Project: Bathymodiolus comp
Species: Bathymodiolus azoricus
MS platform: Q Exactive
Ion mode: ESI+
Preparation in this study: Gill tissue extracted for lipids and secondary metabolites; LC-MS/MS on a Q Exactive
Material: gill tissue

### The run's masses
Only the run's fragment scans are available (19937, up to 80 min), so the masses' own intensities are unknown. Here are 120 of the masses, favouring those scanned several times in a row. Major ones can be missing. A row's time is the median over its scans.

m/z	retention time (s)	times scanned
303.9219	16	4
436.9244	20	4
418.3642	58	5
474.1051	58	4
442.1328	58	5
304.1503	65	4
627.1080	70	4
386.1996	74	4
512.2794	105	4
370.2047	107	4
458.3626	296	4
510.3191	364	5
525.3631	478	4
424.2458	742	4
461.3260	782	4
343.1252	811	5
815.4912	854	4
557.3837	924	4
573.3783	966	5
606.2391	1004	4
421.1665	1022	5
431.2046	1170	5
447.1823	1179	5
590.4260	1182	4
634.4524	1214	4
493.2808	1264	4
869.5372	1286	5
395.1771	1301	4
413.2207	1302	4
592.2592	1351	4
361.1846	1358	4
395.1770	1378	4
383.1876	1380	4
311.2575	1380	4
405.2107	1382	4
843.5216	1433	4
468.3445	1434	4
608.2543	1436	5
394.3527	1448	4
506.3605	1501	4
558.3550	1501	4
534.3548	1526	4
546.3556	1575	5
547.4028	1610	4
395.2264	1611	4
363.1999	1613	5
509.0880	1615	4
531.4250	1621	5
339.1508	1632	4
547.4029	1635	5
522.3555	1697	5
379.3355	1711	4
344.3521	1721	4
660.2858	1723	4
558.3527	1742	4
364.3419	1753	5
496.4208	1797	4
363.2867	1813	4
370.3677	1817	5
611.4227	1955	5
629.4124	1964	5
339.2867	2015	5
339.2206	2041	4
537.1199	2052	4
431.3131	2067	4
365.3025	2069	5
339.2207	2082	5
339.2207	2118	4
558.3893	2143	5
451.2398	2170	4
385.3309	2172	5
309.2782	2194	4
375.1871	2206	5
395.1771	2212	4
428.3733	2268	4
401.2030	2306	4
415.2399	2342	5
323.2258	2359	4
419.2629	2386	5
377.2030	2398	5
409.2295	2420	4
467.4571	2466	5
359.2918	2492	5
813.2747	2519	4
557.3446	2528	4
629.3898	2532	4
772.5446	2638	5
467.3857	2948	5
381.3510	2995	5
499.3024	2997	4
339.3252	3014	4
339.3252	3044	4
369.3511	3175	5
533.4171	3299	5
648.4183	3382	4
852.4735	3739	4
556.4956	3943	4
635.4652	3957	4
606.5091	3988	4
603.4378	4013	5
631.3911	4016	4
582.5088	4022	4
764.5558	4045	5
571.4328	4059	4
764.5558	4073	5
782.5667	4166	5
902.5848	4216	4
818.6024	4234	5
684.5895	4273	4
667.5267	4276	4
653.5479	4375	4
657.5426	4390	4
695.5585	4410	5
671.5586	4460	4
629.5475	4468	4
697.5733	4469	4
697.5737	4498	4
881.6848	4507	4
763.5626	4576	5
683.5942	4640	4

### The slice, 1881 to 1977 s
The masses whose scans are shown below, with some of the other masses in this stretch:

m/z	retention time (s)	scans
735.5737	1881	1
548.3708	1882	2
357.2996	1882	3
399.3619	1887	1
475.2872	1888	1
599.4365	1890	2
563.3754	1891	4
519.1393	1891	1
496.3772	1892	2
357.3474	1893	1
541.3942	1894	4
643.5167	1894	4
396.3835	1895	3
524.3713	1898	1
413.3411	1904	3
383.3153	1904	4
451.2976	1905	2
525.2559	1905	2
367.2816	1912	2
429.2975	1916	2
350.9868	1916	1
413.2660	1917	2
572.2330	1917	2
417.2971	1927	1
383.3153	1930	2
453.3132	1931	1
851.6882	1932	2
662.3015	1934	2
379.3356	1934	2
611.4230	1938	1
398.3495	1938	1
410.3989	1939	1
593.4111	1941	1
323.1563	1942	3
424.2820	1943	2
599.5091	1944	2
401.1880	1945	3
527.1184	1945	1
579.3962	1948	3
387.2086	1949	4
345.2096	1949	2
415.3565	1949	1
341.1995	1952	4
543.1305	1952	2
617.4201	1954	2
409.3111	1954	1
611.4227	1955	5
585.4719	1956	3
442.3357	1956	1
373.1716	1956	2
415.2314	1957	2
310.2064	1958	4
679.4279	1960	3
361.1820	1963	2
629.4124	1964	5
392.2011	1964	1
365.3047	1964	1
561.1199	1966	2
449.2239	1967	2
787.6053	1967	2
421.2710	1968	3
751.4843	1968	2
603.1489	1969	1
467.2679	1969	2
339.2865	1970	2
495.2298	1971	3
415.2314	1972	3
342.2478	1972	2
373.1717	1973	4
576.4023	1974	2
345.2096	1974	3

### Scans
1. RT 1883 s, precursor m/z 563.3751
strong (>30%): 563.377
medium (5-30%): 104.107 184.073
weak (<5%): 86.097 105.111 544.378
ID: Low-mass fragments fit 104.107 C5H14NO+, 86.097 C5H12N+.

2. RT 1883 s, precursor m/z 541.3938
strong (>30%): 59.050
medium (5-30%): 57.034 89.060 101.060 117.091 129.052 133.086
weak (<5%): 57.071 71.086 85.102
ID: Likely PPG (9), CC(O)COC(C)COC(C)COC(C)COC(C)COC(C)COC(C)COC(C)COC(C)CO or a close isomer (C27H56O10, [M+H]+). Likely class: Organooxygen compounds.
Annotated peaks: 57.034: C3H5O+; 59.050: C3H7O+; 89.060: C4H9O2+; 101.060: C5H9O2+; 117.091: C6H13O2+; 133.086: C6H13O3+
Ranked candidates for C27H56O10 [M+H]+: PPG (9), CC(O)COC(C)COC(C)COC(C)COC(C)COC(C)COC(C)COC(C)COC(C)CO, p=49%; something else, p=51%

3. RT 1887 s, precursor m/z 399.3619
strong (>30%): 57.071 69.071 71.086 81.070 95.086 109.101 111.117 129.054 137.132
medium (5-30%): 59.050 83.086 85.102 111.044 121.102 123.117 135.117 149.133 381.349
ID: Composition C28H47O+; not identified further. Likely class: Steroids and steroid derivatives.
Annotated peaks: 57.071: C4H9+; 59.050: C3H7O+; 69.071: C5H9+; 71.086: C5H11+; 81.070: C6H9+; 83.086: C6H11+; 85.102: C6H13+; 95.086: C7H11+; 109.101: C8H13+; 111.117: C8H15+; 121.102: C9H13+; 123.117: C9H15+; 135.117: C10H15+; 137.132: C10H17+; 149.133: C11H17+

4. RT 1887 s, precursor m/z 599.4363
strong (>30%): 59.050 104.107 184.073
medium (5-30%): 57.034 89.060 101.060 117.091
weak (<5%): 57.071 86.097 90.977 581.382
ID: Low-mass fragments fit 117.091 C6H13O2+, 104.107 C5H14NO+, 101.060 C5H9O2+, 89.060 C4H9O2+, 59.050 C3H7O+, 57.034 C3H5O+.

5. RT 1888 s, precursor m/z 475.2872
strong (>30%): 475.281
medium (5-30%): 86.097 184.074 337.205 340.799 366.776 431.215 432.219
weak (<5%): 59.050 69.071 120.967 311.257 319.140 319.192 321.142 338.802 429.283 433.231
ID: Precursor loses CH2O2 to 429.283. Low-mass fragments fit 86.097 C5H12N+, 69.071 C5H9+, 59.050 C3H7O+.

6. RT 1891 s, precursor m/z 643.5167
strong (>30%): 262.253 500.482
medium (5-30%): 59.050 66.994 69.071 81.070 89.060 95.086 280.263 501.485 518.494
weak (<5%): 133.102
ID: Tentatively CCCCCCCCCC=CCCC=CC(O)C(COP(=O)(O)CCN)NC(=O)CCCCCCCCCCCCCCC or a related isomer (C36H71N2O5P, [M+H]+). Likely class: Sphingolipids.
Annotated peaks: 59.050: C3H7O+; 69.071: C5H9+; 81.070: C6H9+; 95.086: C7H11+; 262.253: C18H32N+; 500.482: C34H62NO+; 518.494: C34H64NO2+
Ranked candidates for C36H71N2O5P [M+H]+: CCCCCCCCCC=CCCC=CC(O)C(COP(=O)(O)CCN)NC(=O)CCCCCCCCCCCCCCC, p=38%; something else, p=62%

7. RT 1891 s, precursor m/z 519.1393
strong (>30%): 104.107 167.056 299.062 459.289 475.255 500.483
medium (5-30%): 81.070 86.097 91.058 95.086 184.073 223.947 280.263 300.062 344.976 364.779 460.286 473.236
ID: Reads as metal adduct ion.

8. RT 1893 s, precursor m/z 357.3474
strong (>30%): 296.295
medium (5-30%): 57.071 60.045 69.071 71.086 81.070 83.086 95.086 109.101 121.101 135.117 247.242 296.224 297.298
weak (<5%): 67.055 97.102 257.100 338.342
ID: Ranked ion formulas (unconfirmed): C21H45N2O2+, score 0.58. Top candidate: [M+H]+ of C21H44N2O2. Assuming C21H45N2O2+: assigned product ions: 296.295 C19H38NO+, 247.242 C18H31+, 135.117 C10H15+, 121.101 C9H13+, 109.101 C8H13+, 95.086 C7H11+, 83.086 C6H11+, 81.070 C6H9+, 71.086 C5H11+, 69.071 C5H9+, 67.055 C5H7+, 60.045 C2H6NO+, 57.071 C4H9+.

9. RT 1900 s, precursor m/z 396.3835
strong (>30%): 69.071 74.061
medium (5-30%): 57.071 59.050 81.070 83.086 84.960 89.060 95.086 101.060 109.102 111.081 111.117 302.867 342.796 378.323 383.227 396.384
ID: Composition C25H50NO2+; not identified further.
Annotated peaks: 57.071: C4H9+; 59.050: C3H7O+; 69.071: C5H9+; 74.061: C3H8NO+; 81.070: C6H9+; 83.086: C6H11+; 95.086: C7H11+; 101.060: C5H9O2+; 109.102: C8H13+; 111.081: C7H11O+; 111.117: C8H15+; 396.384: C25H50NO2+ precursor

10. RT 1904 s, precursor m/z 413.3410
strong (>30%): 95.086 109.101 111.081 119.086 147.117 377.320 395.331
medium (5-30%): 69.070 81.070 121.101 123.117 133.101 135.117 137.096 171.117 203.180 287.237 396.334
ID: Ion C28H45O2+, likely [M+H]+ of C28H44O2; structure open.
Annotated peaks: 69.070: C5H9+; 81.070: C6H9+; 95.086: C7H11+; 109.101: C8H13+; 111.081: C7H11O+; 119.086: C9H11+; 121.101: C9H13+; 123.117: C9H15+; 133.101: C10H13+; 135.117: C10H15+; 137.096: C9H13O+; 147.117: C11H15+; 171.117: C13H15+; 203.180: C15H23+; 287.237: C20H31O+; 377.320: C28H41+ (2 H2O lost); 395.331: C28H43O+ (H2O lost)

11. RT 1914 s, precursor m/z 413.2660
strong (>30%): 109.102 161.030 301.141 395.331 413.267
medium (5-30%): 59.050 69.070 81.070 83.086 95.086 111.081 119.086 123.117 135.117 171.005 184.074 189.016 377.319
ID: Low-mass fragments fit 135.117 C10H15+, 123.117 C9H15+, 119.086 C9H11+, 111.081 C7H11O+, 109.102 C8H13+, 95.086 C7H11+, 83.086 C6H11+, 81.070 C6H9+, 69.070 C5H9+.

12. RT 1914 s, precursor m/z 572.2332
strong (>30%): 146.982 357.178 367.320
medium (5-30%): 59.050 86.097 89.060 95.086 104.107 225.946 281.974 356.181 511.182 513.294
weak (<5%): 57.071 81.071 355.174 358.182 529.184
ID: Best ion formula, uncertain: C26H38NO13+. The call may need more than this one scan.

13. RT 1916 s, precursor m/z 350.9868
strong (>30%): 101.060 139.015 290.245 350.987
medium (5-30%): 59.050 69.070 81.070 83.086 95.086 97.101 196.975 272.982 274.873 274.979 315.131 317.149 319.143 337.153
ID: Low-mass fragments fit 101.060 C5H9O2+, 97.101 C7H13+, 95.086 C7H11+, 83.086 C6H11+, 81.070 C6H9+, 69.070 C5H9+, 59.050 C3H7O+.

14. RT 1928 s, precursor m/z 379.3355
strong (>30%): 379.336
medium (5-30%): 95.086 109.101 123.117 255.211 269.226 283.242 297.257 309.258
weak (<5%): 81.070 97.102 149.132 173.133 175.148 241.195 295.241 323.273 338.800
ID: Composition C28H43+; not identified further.
Annotated peaks: 81.070: C6H9+; 95.086: C7H11+; 97.102: C7H13+; 109.101: C8H13+; 123.117: C9H15+; 149.132: C11H17+; 173.133: C13H17+; 175.148: C13H19+; 255.211: C19H27+; 283.242: C21H31+ (C7H12 lost); 297.257: C22H33+ (C6H10 lost); 309.258: C23H33+ (C5H10 lost); 323.273: C24H35+ (C4H8 lost); 379.336: C28H43+ precursor

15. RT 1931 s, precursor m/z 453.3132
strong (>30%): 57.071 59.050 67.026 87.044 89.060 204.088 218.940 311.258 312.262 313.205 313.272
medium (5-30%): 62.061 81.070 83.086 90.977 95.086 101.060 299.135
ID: Low-mass fragments fit 101.060 C5H9O2+, 95.086 C7H11+, 89.060 C4H9O2+, 87.044 C4H7O2+, 83.086 C6H11+, 81.070 C6H9+, 62.061 C2H8NO+, 59.050 C3H7O+, 57.071 C4H9+.

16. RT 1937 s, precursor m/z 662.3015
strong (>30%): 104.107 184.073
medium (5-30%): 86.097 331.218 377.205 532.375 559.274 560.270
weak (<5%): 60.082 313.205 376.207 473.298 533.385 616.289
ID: Low-mass fragments fit 104.107 C5H14NO+, 86.097 C5H12N+.

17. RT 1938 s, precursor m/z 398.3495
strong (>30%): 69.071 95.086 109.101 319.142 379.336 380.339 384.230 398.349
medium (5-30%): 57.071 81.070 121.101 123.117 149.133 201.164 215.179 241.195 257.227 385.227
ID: Best ion formula, uncertain: C28H45O+. The selected precursor is its M+1 isotope peak.

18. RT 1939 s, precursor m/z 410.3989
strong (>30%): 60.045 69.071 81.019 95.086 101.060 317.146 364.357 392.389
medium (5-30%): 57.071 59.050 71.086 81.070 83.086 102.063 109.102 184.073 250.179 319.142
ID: Best ion formula, uncertain: C26H52NO2+.
Annotated peaks: 57.071: C4H9+; 59.050: C3H7O+; 60.045: C2H6NO+; 69.071: C5H9+; 71.086: C5H11+; 81.070: C6H9+; 83.086: C6H11+; 95.086: C7H11+; 101.060: C5H9O2+; 109.102: C8H13+; 392.389: C26H50NO+ (H2O lost)

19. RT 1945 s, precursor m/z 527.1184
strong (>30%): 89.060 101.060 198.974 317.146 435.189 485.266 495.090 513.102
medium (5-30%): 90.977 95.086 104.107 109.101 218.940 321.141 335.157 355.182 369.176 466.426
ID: Low-mass fragments fit 109.101 C8H13+, 104.107 C5H14NO+, 101.060 C5H9O2+, 95.086 C7H11+, 89.060 C4H9O2+.

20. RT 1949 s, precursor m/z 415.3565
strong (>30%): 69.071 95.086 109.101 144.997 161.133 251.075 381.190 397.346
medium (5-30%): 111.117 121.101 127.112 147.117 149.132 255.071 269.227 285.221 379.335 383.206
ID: Composition C28H47O2+; not identified further.
Annotated peaks: 69.071: C5H9+; 95.086: C7H11+; 109.101: C8H13+; 111.117: C8H15+; 121.101: C9H13+; 127.112: C8H15O+; 147.117: C11H15+; 149.132: C11H17+; 161.133: C12H17+; 269.227: C20H29+; 285.221: C20H29O+; 397.346: C28H45O+ (H2O lost)

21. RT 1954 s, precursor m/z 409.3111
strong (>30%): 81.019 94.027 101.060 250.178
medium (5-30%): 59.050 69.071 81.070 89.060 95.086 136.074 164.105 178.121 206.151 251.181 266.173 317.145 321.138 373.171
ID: Low-mass fragments fit 101.060 C5H9O2+, 95.086 C7H11+, 89.060 C4H9O2+, 81.070 C6H9+, 69.071 C5H9+.

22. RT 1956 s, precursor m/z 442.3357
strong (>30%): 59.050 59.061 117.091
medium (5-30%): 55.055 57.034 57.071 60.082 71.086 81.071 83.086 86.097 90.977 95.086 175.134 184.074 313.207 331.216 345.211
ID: [M+NH4]+ of C21H44O8; best candidate, uncertain: PPG (7), CC(O)COC(C)COC(C)COC(C)COC(C)COC(C)COC(C)CO. Likely class: Organooxygen compounds. A better scan would help confirm this.
Annotated peaks: 55.055: C4H7+; 57.034: C3H5O+; 57.071: C4H9+; 59.050: C3H7O+; 71.086: C5H11+; 81.071: C6H9+; 83.086: C6H11+; 95.086: C7H11+; 117.091: C6H13O2+; 175.134: C9H19O3+
Ranked candidates for C21H44O8 [M+NH4]+: PPG (7), CC(O)COC(C)COC(C)COC(C)COC(C)COC(C)COC(C)CO, p=59%; CC(O)COCC(C)OCC(C)OCC(C)OCC(C)OCC(C)OCC(C)O, p=5%; something else, p=36%

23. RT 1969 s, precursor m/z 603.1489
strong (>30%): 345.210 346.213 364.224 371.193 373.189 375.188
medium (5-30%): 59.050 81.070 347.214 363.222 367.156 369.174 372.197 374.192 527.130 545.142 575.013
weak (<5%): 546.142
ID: Low-mass fragments fit 81.070 C6H9+, 59.050 C3H7O+.

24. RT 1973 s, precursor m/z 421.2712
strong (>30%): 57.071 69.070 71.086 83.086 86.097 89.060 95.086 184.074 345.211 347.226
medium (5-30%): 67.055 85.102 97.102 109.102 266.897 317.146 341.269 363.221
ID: Low-mass fragments fit 109.102 C8H13+, 97.102 C7H13+, 95.086 C7H11+, 89.060 C4H9O2+, 86.097 C5H12N+, 85.102 C6H13+, 83.086 C6H11+, 71.086 C5H11+, 69.070 C5H9+, 67.055 C5H7+, 57.071 C4H9+.

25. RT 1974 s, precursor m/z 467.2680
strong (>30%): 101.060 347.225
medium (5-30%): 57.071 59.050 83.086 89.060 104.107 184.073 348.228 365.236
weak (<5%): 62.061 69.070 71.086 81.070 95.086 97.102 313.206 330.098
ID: Low-mass fragments fit 104.107 C5H14NO+, 101.060 C5H9O2+, 89.060 C4H9O2+, 83.086 C6H11+, 59.050 C3H7O+. Ranked ion formulas (unconfirmed): C23H39N4O4S+, score 0.12.

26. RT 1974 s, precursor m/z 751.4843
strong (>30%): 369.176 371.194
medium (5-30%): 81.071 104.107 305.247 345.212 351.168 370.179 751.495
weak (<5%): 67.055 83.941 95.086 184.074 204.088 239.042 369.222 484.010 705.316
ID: Low-mass fragments fit 104.107 C5H14NO+, 81.071 C6H9+.

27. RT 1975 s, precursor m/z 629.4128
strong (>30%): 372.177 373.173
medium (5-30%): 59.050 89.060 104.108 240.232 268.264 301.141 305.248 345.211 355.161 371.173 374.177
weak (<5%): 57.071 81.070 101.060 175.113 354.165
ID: Low-mass fragments fit 104.108 C5H14NO+, 89.060 C4H9O2+, 59.050 C3H7O+.

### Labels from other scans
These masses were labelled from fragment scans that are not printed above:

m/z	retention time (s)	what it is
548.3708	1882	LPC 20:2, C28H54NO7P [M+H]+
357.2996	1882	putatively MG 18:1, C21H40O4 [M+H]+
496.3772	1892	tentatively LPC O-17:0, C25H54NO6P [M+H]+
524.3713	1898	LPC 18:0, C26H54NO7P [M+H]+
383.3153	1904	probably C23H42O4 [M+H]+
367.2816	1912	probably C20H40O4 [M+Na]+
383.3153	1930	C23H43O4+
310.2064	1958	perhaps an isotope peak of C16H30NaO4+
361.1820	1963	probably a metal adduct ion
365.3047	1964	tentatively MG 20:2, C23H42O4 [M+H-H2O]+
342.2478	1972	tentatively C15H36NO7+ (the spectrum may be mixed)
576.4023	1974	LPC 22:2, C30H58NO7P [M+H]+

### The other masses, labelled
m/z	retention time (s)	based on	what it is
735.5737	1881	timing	probably [2M+Na]+ of the molecule that gives 357.2996 (putatively MG 18:1)
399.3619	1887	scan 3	C28H47O+
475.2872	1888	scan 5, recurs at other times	not assigned (perhaps background, or a peak's tail)
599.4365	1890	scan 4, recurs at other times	not assigned (perhaps background, or a peak's tail)
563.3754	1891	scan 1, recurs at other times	not assigned (perhaps background, or a peak's tail)
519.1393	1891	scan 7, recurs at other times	probably a metal adduct ion (perhaps background, or a peak's tail)
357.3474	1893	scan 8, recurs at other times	not assigned (perhaps background, or a peak's tail)
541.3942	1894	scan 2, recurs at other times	likely PPG (9) or an isomer, C27H56O10 [M+H]+, usually a lab contaminant (perhaps background, or a peak's tail)
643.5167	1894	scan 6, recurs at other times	tentatively CCCCCCCCCC=CCCC=CC(O)C(COP(=O)(O)CCN)NC(=O)CCCCCCCCCCCCCCC or an isomer, C36H71N2O5P [M+H]+ (perhaps background, or a peak's tail)
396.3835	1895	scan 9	C25H50NO2+
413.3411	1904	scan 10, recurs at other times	probably C28H44O2 [M+H]+ (perhaps background, or a peak's tail)
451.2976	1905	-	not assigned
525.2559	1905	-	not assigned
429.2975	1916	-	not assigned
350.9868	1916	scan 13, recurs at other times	not assigned (perhaps background, or a peak's tail)
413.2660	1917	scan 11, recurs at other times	not assigned (perhaps background, or a peak's tail)
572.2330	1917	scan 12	tentatively C26H38NO13+
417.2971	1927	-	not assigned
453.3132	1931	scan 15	not assigned
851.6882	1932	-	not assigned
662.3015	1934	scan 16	not assigned
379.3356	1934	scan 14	C28H43+
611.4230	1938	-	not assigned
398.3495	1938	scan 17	perhaps an isotope peak of C28H45O+
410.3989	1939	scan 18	tentatively C26H52NO2+
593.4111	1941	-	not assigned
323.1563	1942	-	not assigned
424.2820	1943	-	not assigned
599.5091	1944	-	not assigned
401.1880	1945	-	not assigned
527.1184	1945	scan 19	not assigned
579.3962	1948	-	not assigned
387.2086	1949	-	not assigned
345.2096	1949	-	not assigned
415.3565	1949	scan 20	C28H47O2+
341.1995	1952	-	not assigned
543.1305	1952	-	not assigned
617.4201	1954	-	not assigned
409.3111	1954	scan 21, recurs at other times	not assigned (perhaps background, or a peak's tail)
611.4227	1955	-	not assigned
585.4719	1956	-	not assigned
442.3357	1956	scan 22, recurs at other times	tentatively PPG (7), C21H44O8 [M+NH4]+, usually a lab contaminant (perhaps background, or a peak's tail)
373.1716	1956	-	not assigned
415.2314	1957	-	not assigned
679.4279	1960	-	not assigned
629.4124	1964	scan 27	not assigned
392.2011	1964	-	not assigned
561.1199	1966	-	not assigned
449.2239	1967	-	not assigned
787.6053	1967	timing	probably [2M+Na]+ of the molecule that gives 365.3047 (tentatively MG 20:2)
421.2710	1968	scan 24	not assigned
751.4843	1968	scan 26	not assigned
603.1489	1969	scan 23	not assigned
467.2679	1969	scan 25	not assigned
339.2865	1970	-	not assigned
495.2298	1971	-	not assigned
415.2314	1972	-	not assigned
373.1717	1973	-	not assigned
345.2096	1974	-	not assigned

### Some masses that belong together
- At 1882 s, 2 masses probably come from one molecule, putatively MG 18:1 (C21H40O4): 357.2996 [M+H]+ and 735.5737 [2M+Na]+.
- At 1964 s, 2 masses probably come from one molecule, tentatively MG 20:2 (C23H42O4): 365.3047 [M+H-H2O]+ and 787.6053 [2M+Na]+.